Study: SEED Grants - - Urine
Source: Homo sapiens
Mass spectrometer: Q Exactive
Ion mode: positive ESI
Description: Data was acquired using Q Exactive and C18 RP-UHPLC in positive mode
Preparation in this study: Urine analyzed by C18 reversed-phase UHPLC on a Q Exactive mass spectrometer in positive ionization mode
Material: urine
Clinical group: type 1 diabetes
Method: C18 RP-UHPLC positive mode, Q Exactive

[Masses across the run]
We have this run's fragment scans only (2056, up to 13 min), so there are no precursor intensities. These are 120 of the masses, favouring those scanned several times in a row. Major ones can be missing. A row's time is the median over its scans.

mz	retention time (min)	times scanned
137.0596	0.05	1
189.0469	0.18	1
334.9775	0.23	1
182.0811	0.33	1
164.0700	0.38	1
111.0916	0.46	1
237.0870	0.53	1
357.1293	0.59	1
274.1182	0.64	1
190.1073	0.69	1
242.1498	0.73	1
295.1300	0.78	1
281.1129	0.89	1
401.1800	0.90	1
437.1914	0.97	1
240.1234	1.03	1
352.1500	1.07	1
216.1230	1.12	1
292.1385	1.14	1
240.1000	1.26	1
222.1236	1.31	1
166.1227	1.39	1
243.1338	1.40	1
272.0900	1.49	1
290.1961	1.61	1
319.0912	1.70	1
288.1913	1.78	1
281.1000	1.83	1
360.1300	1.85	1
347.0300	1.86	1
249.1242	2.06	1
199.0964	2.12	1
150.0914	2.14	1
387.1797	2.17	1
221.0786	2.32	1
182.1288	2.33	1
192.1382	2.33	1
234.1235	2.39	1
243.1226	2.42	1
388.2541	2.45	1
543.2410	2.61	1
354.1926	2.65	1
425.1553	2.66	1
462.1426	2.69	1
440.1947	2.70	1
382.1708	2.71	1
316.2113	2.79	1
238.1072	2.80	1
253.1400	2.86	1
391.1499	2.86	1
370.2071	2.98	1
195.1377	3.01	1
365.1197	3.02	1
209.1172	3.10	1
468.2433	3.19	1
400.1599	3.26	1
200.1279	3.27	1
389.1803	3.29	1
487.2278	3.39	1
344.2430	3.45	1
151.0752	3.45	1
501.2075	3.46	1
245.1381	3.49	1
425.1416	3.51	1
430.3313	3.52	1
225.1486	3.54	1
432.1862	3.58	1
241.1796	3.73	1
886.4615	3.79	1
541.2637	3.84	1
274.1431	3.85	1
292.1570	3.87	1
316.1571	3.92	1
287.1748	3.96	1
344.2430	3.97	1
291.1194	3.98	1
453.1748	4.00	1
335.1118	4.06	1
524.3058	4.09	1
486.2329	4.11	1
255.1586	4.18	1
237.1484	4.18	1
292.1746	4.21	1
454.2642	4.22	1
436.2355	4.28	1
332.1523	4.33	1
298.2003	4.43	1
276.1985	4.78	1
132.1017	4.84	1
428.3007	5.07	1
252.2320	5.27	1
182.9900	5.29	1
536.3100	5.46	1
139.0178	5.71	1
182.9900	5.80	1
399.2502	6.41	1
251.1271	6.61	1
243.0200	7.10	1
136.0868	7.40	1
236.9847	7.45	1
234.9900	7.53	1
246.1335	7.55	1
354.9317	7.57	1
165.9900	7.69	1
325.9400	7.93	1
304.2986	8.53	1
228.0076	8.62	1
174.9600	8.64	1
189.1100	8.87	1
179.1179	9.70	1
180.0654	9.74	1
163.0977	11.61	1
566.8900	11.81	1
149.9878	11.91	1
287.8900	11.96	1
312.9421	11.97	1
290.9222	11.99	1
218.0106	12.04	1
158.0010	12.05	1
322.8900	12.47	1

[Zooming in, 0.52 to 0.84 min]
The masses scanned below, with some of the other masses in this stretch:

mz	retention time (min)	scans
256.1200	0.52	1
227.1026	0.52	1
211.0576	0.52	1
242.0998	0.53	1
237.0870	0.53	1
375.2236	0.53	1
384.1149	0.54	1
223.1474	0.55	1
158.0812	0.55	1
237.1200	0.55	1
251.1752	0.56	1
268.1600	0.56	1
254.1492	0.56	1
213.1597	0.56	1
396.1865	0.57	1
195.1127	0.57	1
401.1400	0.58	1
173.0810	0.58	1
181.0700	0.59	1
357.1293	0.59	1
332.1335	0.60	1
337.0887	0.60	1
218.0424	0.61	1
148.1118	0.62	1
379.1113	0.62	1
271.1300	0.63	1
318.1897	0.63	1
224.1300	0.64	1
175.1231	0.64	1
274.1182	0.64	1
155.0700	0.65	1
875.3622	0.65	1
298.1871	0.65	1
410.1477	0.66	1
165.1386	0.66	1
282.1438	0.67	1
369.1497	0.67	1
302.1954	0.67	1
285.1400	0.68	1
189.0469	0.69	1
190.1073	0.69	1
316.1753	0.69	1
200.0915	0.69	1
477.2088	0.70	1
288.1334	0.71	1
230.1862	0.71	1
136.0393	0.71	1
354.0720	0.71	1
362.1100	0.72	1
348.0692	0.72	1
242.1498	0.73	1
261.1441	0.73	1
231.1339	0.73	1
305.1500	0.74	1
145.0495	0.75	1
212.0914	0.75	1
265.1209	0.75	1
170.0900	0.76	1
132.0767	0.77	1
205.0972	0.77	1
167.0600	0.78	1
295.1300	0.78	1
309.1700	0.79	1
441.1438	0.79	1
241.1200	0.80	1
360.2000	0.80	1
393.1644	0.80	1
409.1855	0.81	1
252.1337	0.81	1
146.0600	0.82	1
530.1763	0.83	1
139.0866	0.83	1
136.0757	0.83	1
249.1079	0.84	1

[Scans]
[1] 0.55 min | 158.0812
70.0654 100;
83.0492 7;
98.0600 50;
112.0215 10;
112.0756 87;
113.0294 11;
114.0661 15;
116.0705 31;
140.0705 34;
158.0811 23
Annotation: The ion is C7H12NO3+. Confidence 1.00.
Fragment ions:
- 70.0654 C4H8N+ loss of C3H4O3
- 83.0492 C5H7O+ loss of C2H5NO2
- 98.0600 C5H8NO+ loss of C2H4O2
- 112.0756 C6H10NO+ loss of CH2O2
- 116.0705 C5H10NO2+ loss of C2H2O
- 140.0705 C7H10NO2+ loss of H2O
- 158.0811 precursor

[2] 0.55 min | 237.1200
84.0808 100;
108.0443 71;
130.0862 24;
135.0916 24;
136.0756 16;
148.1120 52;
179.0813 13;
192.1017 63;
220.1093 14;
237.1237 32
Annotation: Low-mass fragments fit 130.0862 C6H12NO2+, 84.0808 C5H10N+.

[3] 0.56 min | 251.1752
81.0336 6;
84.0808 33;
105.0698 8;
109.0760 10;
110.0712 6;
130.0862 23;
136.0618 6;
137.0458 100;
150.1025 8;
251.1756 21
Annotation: Likely formula C14H22N2O2 ([M+H]+, ion C14H23N2O2+).

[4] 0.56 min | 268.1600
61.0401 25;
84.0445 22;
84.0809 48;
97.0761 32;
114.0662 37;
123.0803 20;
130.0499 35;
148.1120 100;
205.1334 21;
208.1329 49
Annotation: Low-mass fragments fit 97.0761 C5H9N2+.

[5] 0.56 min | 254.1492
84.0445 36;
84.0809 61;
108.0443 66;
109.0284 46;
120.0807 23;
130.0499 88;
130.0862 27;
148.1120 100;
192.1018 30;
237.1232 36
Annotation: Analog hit: a known compound | CCC=CC=CC(=O)NC(CCC(N)=O)C(=O)O | [M+H]+ | delta -0.9840 | +HN -O. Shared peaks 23, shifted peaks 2. That gives C12H19N3O3 ([M+H]+). The link is tentative.
Fragment ions:
- 84.0445 C4H6NO+
- 84.0809 C5H10N+
- 108.0443 C6H6NO+
- 109.0284 C6H5O2+
- 120.0807 C8H10N+
- 130.0499 C5H8NO3+
- 130.0862 C6H12NO2+
- 148.1120 C10H14N+
- 192.1018 C11H14NO2+ loss of CH6N2O
- 237.1232 C12H17N2O3+ loss of NH3

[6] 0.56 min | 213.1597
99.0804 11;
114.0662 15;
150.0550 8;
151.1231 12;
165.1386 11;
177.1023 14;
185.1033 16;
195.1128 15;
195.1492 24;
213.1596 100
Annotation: Best ion formula, uncertain: C11H21N2O2+. Confidence 0.83.
Fragment ions:
- 99.0804 C6H11O+
- 151.1231 C9H15N2+ loss of C2H6O2
- 165.1386 C10H17N2+ loss of CH4O2
- 195.1492 C11H19N2O+ loss of H2O
- 213.1596 precursor

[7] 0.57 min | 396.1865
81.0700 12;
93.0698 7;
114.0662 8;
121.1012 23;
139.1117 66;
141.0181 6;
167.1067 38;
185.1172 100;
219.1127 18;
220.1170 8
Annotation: Likely formula C16H26O10 ([M+NH4]+, ion C16H30NO10+). Confidence 0.86.
Fragment ions:
- 81.0700 C6H9+
- 93.0698 C7H9+
- 121.1012 C9H13+
- 139.1117 C9H15O+
- 141.0181 C6H5O4+
- 167.1067 C10H15O2+
- 185.1172 C10H17O3+

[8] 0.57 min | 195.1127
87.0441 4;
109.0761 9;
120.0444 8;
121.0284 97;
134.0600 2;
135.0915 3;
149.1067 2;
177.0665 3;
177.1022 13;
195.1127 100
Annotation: The ion is C10H15N2O2+. Confidence 1.00.
Fragment ions:
- 87.0441 C4H7O2+
- 109.0761 C6H9N2+ loss of C4H6O2
- 120.0444 C7H6NO+ loss of C3H9NO
- 121.0284 C7H5O2+ loss of C3H10N2
- 177.1022 C10H13N2O+ loss of H2O
- 195.1127 precursor

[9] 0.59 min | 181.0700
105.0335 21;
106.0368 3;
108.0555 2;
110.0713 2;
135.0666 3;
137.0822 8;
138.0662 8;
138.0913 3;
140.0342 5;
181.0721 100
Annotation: Best ion formula, uncertain: C7H9N4O2+.

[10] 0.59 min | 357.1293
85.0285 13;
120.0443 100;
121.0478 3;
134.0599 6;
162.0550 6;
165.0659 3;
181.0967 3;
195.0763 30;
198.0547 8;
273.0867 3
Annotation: Likely formula C15H20N2O8 ([M+H]+, ion C15H21N2O8+). Confidence 0.92. Likely class: Carboxylic acids and derivatives.
Candidates for C15H20N2O8 [M+H]+, with the chance of each:
- O=C(O)CNC(=O)c1ccccc1NC1OC(CO)C(O)C(O)C1O (in silico): 0.13
- O=C(O)CNC(=O)c1ccc(NC2OC(CO)C(O)C(O)C2O)cc1 (in silico): 0.03
- other: 0.84
Fragment ions:
- 85.0285 C4H5O2+
- 120.0443 C7H6NO+
- 134.0599 C8H8NO+
- 162.0550 C9H8NO2+
- 195.0763 C9H11N2O3+
- 198.0547 C12H8NO2+

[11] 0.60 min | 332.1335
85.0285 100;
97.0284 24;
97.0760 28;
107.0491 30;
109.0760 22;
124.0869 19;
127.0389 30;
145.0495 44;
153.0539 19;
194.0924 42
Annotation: Low-mass fragments fit 145.0495 C6H9O4+, 127.0389 C6H7O3+, 124.0869 C6H10N3+, 109.0760 C6H9N2+, 107.0491 C7H7O+, 97.0760 C5H9N2+, 97.0284 C5H5O2+, 85.0285 C4H5O2+.

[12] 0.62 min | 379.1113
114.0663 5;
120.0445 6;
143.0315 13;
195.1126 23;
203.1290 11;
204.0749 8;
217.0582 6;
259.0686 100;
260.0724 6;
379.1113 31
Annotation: Elutes with scan 10, and the two masses fit one molecule, C15H20N2O8, as [M+H]+ there and [M+Na]+ here. So this ion is probably C15H20N2NaO8+.
Fragment ions:
- 120.0445 C7H6NO+
- 143.0315 C4H8NaO4+
- 195.1126 C10H15N2O2+
- 217.0582 C9H10N2NaO3+
- 259.0686 C11H12N2NaO4+
- 379.1113 precursor

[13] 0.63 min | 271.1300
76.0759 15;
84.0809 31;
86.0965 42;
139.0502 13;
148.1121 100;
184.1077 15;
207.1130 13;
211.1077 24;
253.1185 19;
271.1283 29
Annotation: Candidate ion formulas, none certain: C13H15N6O+ 0.09. Precursor loses H2O to 253.1185, CH2O2 + H2O to 207.1130. Low-mass fragments fit 148.1121 C10H14N+, 139.0502 C6H7N2O2+, 86.0965 C5H12N+, 84.0809 C5H10N+, 76.0759 C3H10NO+.

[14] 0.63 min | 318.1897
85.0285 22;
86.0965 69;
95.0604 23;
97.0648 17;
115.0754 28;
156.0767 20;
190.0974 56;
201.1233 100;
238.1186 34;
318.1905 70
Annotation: Best ion formula, uncertain: C15H28NO6+. A better scan would help confirm this.

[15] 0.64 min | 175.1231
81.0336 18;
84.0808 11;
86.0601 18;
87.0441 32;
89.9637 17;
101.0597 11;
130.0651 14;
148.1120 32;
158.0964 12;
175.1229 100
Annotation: The ion is C11H15N2+. A better scan would help confirm this.

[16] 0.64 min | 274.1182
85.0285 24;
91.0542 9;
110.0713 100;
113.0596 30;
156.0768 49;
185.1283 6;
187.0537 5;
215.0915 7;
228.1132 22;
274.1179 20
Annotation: C14H15N3O3, [M+H]+: O=C(Cc1ccccc1)NC(Cc1cnc[nH]1)C(=O)O or an isomer (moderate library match).
Fragment ions:
- 91.0542 C7H7+
- 110.0713 C5H8N3+
- 156.0768 C6H10N3O2+
- 228.1132 C13H14N3O+ loss of CH2O2
- 274.1179 precursor

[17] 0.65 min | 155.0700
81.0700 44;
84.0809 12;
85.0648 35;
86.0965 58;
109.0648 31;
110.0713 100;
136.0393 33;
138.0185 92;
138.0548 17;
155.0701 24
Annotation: Precursor loses CH2O2 to 109.0648, C2H2O3 to 81.0700. Low-mass fragments fit 110.0713 C5H8N3+, 109.0648 C7H9O+, 85.0648 C5H9O+, 81.0700 C6H9+.

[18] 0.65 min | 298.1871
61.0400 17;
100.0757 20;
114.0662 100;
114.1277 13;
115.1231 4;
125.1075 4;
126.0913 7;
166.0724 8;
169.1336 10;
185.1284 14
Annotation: Candidate ion formulas, none certain: C13H24N5O3+ 0.48. Low-mass fragments fit 169.1336 C9H17N2O+, 166.0724 C6H8N5O+, 126.0913 C7H12NO+, 114.1277 C7H16N+, 114.0662 C4H8N3O+, 100.0757 C5H10NO+.

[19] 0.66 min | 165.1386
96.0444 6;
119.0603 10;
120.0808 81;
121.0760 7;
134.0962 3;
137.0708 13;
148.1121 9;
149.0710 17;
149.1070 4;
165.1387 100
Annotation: The ion is C10H17N2+. Confidence 0.99.
Fragment ions:
- 120.0808 C8H10N+ loss of C2H7N
- 121.0760 C7H9N2+ loss of C3H8
- 134.0962 C9H12N+ loss of CH5N
- 148.1121 C10H14N+ loss of NH3
- 149.1070 C9H13N2+ loss of CH4
- 165.1387 precursor

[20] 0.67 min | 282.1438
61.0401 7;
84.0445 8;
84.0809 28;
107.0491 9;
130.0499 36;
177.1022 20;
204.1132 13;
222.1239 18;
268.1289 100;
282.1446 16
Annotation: Precursor loses C2H4O2 to 222.1239. Low-mass fragments fit 130.0499 C5H8NO3+, 107.0491 C7H7O+, 84.0809 C5H10N+, 84.0445 C4H6NO+.

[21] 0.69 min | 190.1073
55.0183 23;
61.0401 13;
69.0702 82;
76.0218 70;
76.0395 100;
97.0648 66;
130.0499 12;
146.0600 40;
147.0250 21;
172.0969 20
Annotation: The ion is C8H16NO4+. Confidence 1.00. Likely class: Carboxylic acids and derivatives.
Fragment ions:
- 55.0183 C3H3O+
- 69.0702 C5H9+
- 76.0395 C2H6NO2+
- 97.0648 C6H9O+ loss of C2H7NO3
- 130.0499 C5H8NO3+ loss of C3H8O
- 172.0969 C8H14NO3+ loss of H2O

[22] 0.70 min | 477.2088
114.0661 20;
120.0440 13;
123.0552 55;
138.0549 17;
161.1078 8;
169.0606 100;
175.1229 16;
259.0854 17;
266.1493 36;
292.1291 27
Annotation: Candidate ion formulas, none certain: C21H29N6O7+ 0.09. Low-mass fragments fit 169.0606 C7H9N2O3+, 161.1078 C10H13N2+, 138.0549 C7H8NO2+, 123.0552 C6H7N2O+, 114.0661 C4H8N3O+.

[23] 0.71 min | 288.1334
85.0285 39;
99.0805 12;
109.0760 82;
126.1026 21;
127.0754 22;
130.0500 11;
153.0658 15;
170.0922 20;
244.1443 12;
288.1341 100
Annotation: Candidate ion formulas, none certain: C15H18N3O3+ 0.82. The first would be C15H17N3O3 as [M+H]+. Under C15H18N3O3+: fragment formulas: 244.1443 C14H18N3O+, 170.0922 C7H12N3O2+, 153.0658 C7H9N2O2+, 130.0500 C5H8NO3+, 127.0754 C7H11O2+, 126.1026 C6H12N3+, 109.0760 C6H9N2+, 99.0805 C6H11O+, 85.0285 C4H5O2+. Precursor loses CO2 to 244.1443.

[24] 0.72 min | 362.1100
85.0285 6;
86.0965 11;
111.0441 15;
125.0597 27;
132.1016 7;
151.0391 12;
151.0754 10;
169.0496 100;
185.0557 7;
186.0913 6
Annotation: Likely formula C14H16O10 ([M+NH4]+, ion C14H20NO10+). Confidence 0.99.
Fragment ions:
- 85.0285 C4H5O2+
- 111.0441 C6H7O2+
- 125.0597 C7H9O2+
- 151.0391 C8H7O3+
- 151.0754 C9H11O2+
- 169.0496 C8H9O4+
- 186.0913 C12H12NO+

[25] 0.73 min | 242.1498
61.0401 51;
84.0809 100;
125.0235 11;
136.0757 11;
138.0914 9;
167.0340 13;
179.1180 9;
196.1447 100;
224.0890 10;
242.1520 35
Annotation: Likely formula C11H19N3O3 ([M+H]+, ion C11H20N3O3+). Confidence 0.82. Likely class: Carboxylic acids and derivatives.
Candidates for C11H19N3O3 [M+H]+, with the chance of each:
- N6-[(2R)-3,4-Dihydro-2H-pyrrol-2-ylcarbonyl]-lysine, NC(CCCCNC(=O)C1CCC=N1)C(=O)O: 0.33
- 2-amino-6-[[(2S)-2-aminopent-4-ynoyl]amino]hexanoic acid, C#CCC(N)C(=O)NCCCCC(N)C(=O)O: 0.05
- other: 0.62
Fragment ions:
- 84.0809 C5H10N+
- 125.0235 C6H5O3+
- 136.0757 C8H10NO+
- 138.0914 C8H12NO+
- 179.1180 C10H15N2O+ loss of CH5NO2
- 196.1447 C10H18N3O+ loss of CH2O2
- 242.1520 precursor

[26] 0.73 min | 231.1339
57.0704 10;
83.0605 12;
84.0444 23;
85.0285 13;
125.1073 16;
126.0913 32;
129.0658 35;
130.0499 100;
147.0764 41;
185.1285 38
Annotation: Likely formula C10H18N2O4 ([M+H]+, ion C10H19N2O4+). Confidence 0.99. Likely class: Carboxylic acids and derivatives.
Candidates for C10H18N2O4 [M+H]+, with the chance of each:
- valerylglutamine, CCCCC(=O)NC(CCC(N)=O)C(=O)O: 0.21
- isovalerylglutamine, CC(C)CC(=O)NC(CCC(N)=O)C(=O)O: 0.06
- other: 0.73
Fragment ions:
- 57.0704 C4H9+
- 83.0605 C4H7N2+
- 84.0444 C4H6NO+
- 85.0285 C4H5O2+
- 125.1073 C7H13N2+
- 126.0913 C7H12NO+
- 129.0658 C5H9N2O2+
- 130.0499 C5H8NO3+
- 147.0764 C5H11N2O3+ loss of C5H8O
- 185.1285 C9H17N2O2+ loss of CH2O2

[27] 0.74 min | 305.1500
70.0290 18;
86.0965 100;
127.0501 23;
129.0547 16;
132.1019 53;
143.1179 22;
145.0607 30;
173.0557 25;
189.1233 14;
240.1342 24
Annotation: Candidate ion formulas, none certain: C16H21N2O4+ 0.11. Low-mass fragments fit 173.0557 C6H9N2O4+, 145.0607 C5H9N2O3+, 143.1179 C7H15N2O+, 132.1019 C6H14NO2+, 129.0547 C6H9O3+, 127.0501 C5H7N2O2+, 86.0965 C5H12N+, 70.0290 C3H4NO+.

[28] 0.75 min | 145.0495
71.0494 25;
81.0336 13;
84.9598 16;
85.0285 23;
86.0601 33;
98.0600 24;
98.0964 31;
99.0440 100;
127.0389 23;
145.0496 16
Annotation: The ion is C6H9O4+. Confidence 1.00.
Fragment ions:
- 71.0494 C4H7O+ loss of C2H2O3
- 81.0336 C5H5O+ loss of CH2O2 + H2O
- 85.0285 C4H5O2+ loss of C2H4O2
- 99.0440 C5H7O2+ loss of CH2O2
- 127.0389 C6H7O3+ loss of H2O
- 145.0496 precursor

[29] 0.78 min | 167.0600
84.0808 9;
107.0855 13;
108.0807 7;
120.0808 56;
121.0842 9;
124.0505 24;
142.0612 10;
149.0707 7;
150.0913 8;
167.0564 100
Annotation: Low-mass fragments fit 84.0808 C5H10N+.

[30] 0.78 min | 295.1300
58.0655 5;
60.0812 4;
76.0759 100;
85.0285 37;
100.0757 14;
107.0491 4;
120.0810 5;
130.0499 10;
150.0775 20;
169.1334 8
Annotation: Low-mass fragments fit 169.1334 C9H17N2O+, 150.0775 C6H8N5+, 130.0499 C5H8NO3+, 120.0810 C8H10N+, 100.0757 C5H10NO+, 85.0285 C4H5O2+, 76.0759 C3H10NO+, 58.0655 C3H8N+.

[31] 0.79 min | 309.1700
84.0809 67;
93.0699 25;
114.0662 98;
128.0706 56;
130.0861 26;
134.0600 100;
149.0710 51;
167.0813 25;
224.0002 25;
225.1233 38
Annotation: Low-mass fragments fit 130.0861 C6H12NO2+, 128.0706 C6H10NO2+, 114.0662 C4H8N3O+, 93.0699 C7H9+, 84.0809 C5H10N+.

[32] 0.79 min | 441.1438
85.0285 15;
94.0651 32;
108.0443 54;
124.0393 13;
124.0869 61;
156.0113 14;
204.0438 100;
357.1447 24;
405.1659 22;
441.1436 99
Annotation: [M+H]+ of C18H24N4O7S, probably Cc1cc(C)nc(NS(=O)(=O)c2ccc(NC3OC(CO)C(O)C(O)C3O)cc2)n1. Confidence 0.71. Likely class: Benzene and substituted derivatives.
Candidates for C18H24N4O7S [M+H]+, with the chance of each:
- Cc1cc(C)nc(NS(=O)(=O)c2ccc(NC3OC(CO)C(O)C(O)C3O)cc2)n1: 0.71
- other: 0.29
Fragment ions:
- 85.0285 C4H5O2+
- 94.0651 C6H8N+
- 108.0443 C6H6NO+
- 124.0393 C6H6NO2+
- 124.0869 C6H10N3+ (piece *Nc1nc(C)cc(C)n1)
- 156.0113 C6H6NO2S+
- 441.1436 precursor

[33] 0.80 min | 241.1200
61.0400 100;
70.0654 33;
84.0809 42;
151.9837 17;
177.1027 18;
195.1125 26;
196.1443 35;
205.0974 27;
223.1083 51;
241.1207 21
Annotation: Low-mass fragments fit 84.0809 C5H10N+, 70.0654 C4H8N+.

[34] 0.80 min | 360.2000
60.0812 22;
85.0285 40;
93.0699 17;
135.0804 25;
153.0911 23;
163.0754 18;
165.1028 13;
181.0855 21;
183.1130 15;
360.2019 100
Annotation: Likely formula C17H29NO7 ([M+H]+, ion C17H30NO7+). Confidence 0.92. Likely class: Fatty Acyls.
Fragment ions:
- 60.0812 C3H10N+
- 85.0285 C4H5O2+
- 93.0699 C7H9+
- 135.0804 C9H11O+
- 153.0911 C9H13O2+
- 163.0754 C10H11O2+
- 181.0855 C10H13O3+
- 360.2019 precursor

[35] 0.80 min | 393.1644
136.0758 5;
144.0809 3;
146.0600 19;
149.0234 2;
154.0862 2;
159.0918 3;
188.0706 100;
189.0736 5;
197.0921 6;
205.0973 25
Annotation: Candidate ion formulas, none certain: C19H25N2O7+ 0.15. Low-mass fragments fit 136.0758 C8H10NO+.

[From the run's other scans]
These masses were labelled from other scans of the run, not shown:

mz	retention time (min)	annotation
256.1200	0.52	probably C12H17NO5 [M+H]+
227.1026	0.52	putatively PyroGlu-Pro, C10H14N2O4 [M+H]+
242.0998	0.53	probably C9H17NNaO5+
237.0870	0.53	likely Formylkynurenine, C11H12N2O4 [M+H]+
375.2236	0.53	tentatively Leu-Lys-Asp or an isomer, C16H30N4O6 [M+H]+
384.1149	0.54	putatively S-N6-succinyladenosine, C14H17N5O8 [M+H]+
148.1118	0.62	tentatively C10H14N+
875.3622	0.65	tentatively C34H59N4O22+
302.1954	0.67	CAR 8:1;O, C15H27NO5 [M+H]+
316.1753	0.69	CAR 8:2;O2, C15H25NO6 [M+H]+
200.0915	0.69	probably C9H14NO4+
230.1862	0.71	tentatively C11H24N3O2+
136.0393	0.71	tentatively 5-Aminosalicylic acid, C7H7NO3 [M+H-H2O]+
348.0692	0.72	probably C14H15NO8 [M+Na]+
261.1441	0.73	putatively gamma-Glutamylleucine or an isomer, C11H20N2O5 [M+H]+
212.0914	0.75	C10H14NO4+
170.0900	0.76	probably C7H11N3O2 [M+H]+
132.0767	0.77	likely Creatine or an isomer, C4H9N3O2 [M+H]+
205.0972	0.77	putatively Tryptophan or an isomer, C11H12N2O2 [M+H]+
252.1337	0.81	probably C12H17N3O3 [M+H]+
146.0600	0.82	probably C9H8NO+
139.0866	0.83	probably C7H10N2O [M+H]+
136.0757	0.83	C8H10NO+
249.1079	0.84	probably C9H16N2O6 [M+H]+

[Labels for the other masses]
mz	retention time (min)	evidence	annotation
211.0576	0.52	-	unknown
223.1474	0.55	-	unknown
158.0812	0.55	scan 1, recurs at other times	C7H12NO3+ (perhaps background, or a peak's tail)
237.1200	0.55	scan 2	unknown
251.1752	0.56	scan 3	probably C14H22N2O2 [M+H]+
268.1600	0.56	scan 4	unknown
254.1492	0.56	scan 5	probably C12H19N3O3 [M+H]+
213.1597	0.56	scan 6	tentatively C11H21N2O2+
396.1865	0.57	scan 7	probably C16H26O10 [M+NH4]+
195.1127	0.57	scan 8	C10H15N2O2+
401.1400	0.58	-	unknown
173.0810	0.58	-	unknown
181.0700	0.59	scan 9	tentatively C7H9N4O2+
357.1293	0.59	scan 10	probably C15H20N2O8 [M+H]+
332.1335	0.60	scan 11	unknown
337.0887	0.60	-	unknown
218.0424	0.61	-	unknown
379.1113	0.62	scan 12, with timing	probably [M+Na]+ of the molecule that gives 357.1293 (C15H20N2O8)
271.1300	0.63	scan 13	unknown
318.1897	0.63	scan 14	tentatively C15H28NO6+
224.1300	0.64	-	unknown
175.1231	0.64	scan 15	probably C11H15N2+
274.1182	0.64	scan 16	tentatively O=C(Cc1ccccc1)NC(Cc1cnc[nH]1)C(=O)O or an isomer, C14H15N3O3 [M+H]+
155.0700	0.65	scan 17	unknown
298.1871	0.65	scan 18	unknown
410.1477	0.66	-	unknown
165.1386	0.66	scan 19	C10H17N2+
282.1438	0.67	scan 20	unknown
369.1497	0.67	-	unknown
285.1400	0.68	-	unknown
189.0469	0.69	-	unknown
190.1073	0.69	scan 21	C8H16NO4+
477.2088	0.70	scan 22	unknown
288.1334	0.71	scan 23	unknown
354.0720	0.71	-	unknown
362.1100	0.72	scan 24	probably C14H16O10 [M+NH4]+
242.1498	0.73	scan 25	probably C11H19N3O3 [M+H]+
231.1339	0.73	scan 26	probably C10H18N2O4 [M+H]+
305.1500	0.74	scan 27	unknown
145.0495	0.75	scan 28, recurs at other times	C6H9O4+ (perhaps background, or a peak's tail)
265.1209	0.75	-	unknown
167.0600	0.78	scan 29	unknown
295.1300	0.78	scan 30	unknown
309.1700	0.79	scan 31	unknown
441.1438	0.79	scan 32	likely Cc1cc(C)nc(NS(=O)(=O)c2ccc(NC3OC(CO)C(O)C(O)C3O)cc2)n1, C18H24N4O7S [M+H]+
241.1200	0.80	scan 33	unknown
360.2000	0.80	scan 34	probably C17H29NO7 [M+H]+
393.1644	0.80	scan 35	unknown
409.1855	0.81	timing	probably [2M+H]+ of the molecule that gives 205.0972 (putatively Tryptophan or an isomer)
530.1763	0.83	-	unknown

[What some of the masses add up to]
- At 0.59 min, 2 masses probably come from one molecule, C15H20N2O8: 357.1293 [M+H]+ and 379.1113 [M+Na]+.
- At 0.77 min, 2 masses probably come from one molecule, putatively Tryptophan or an isomer (C11H12N2O2): 205.0972 [M+H]+ and 409.1855 [2M+H]+.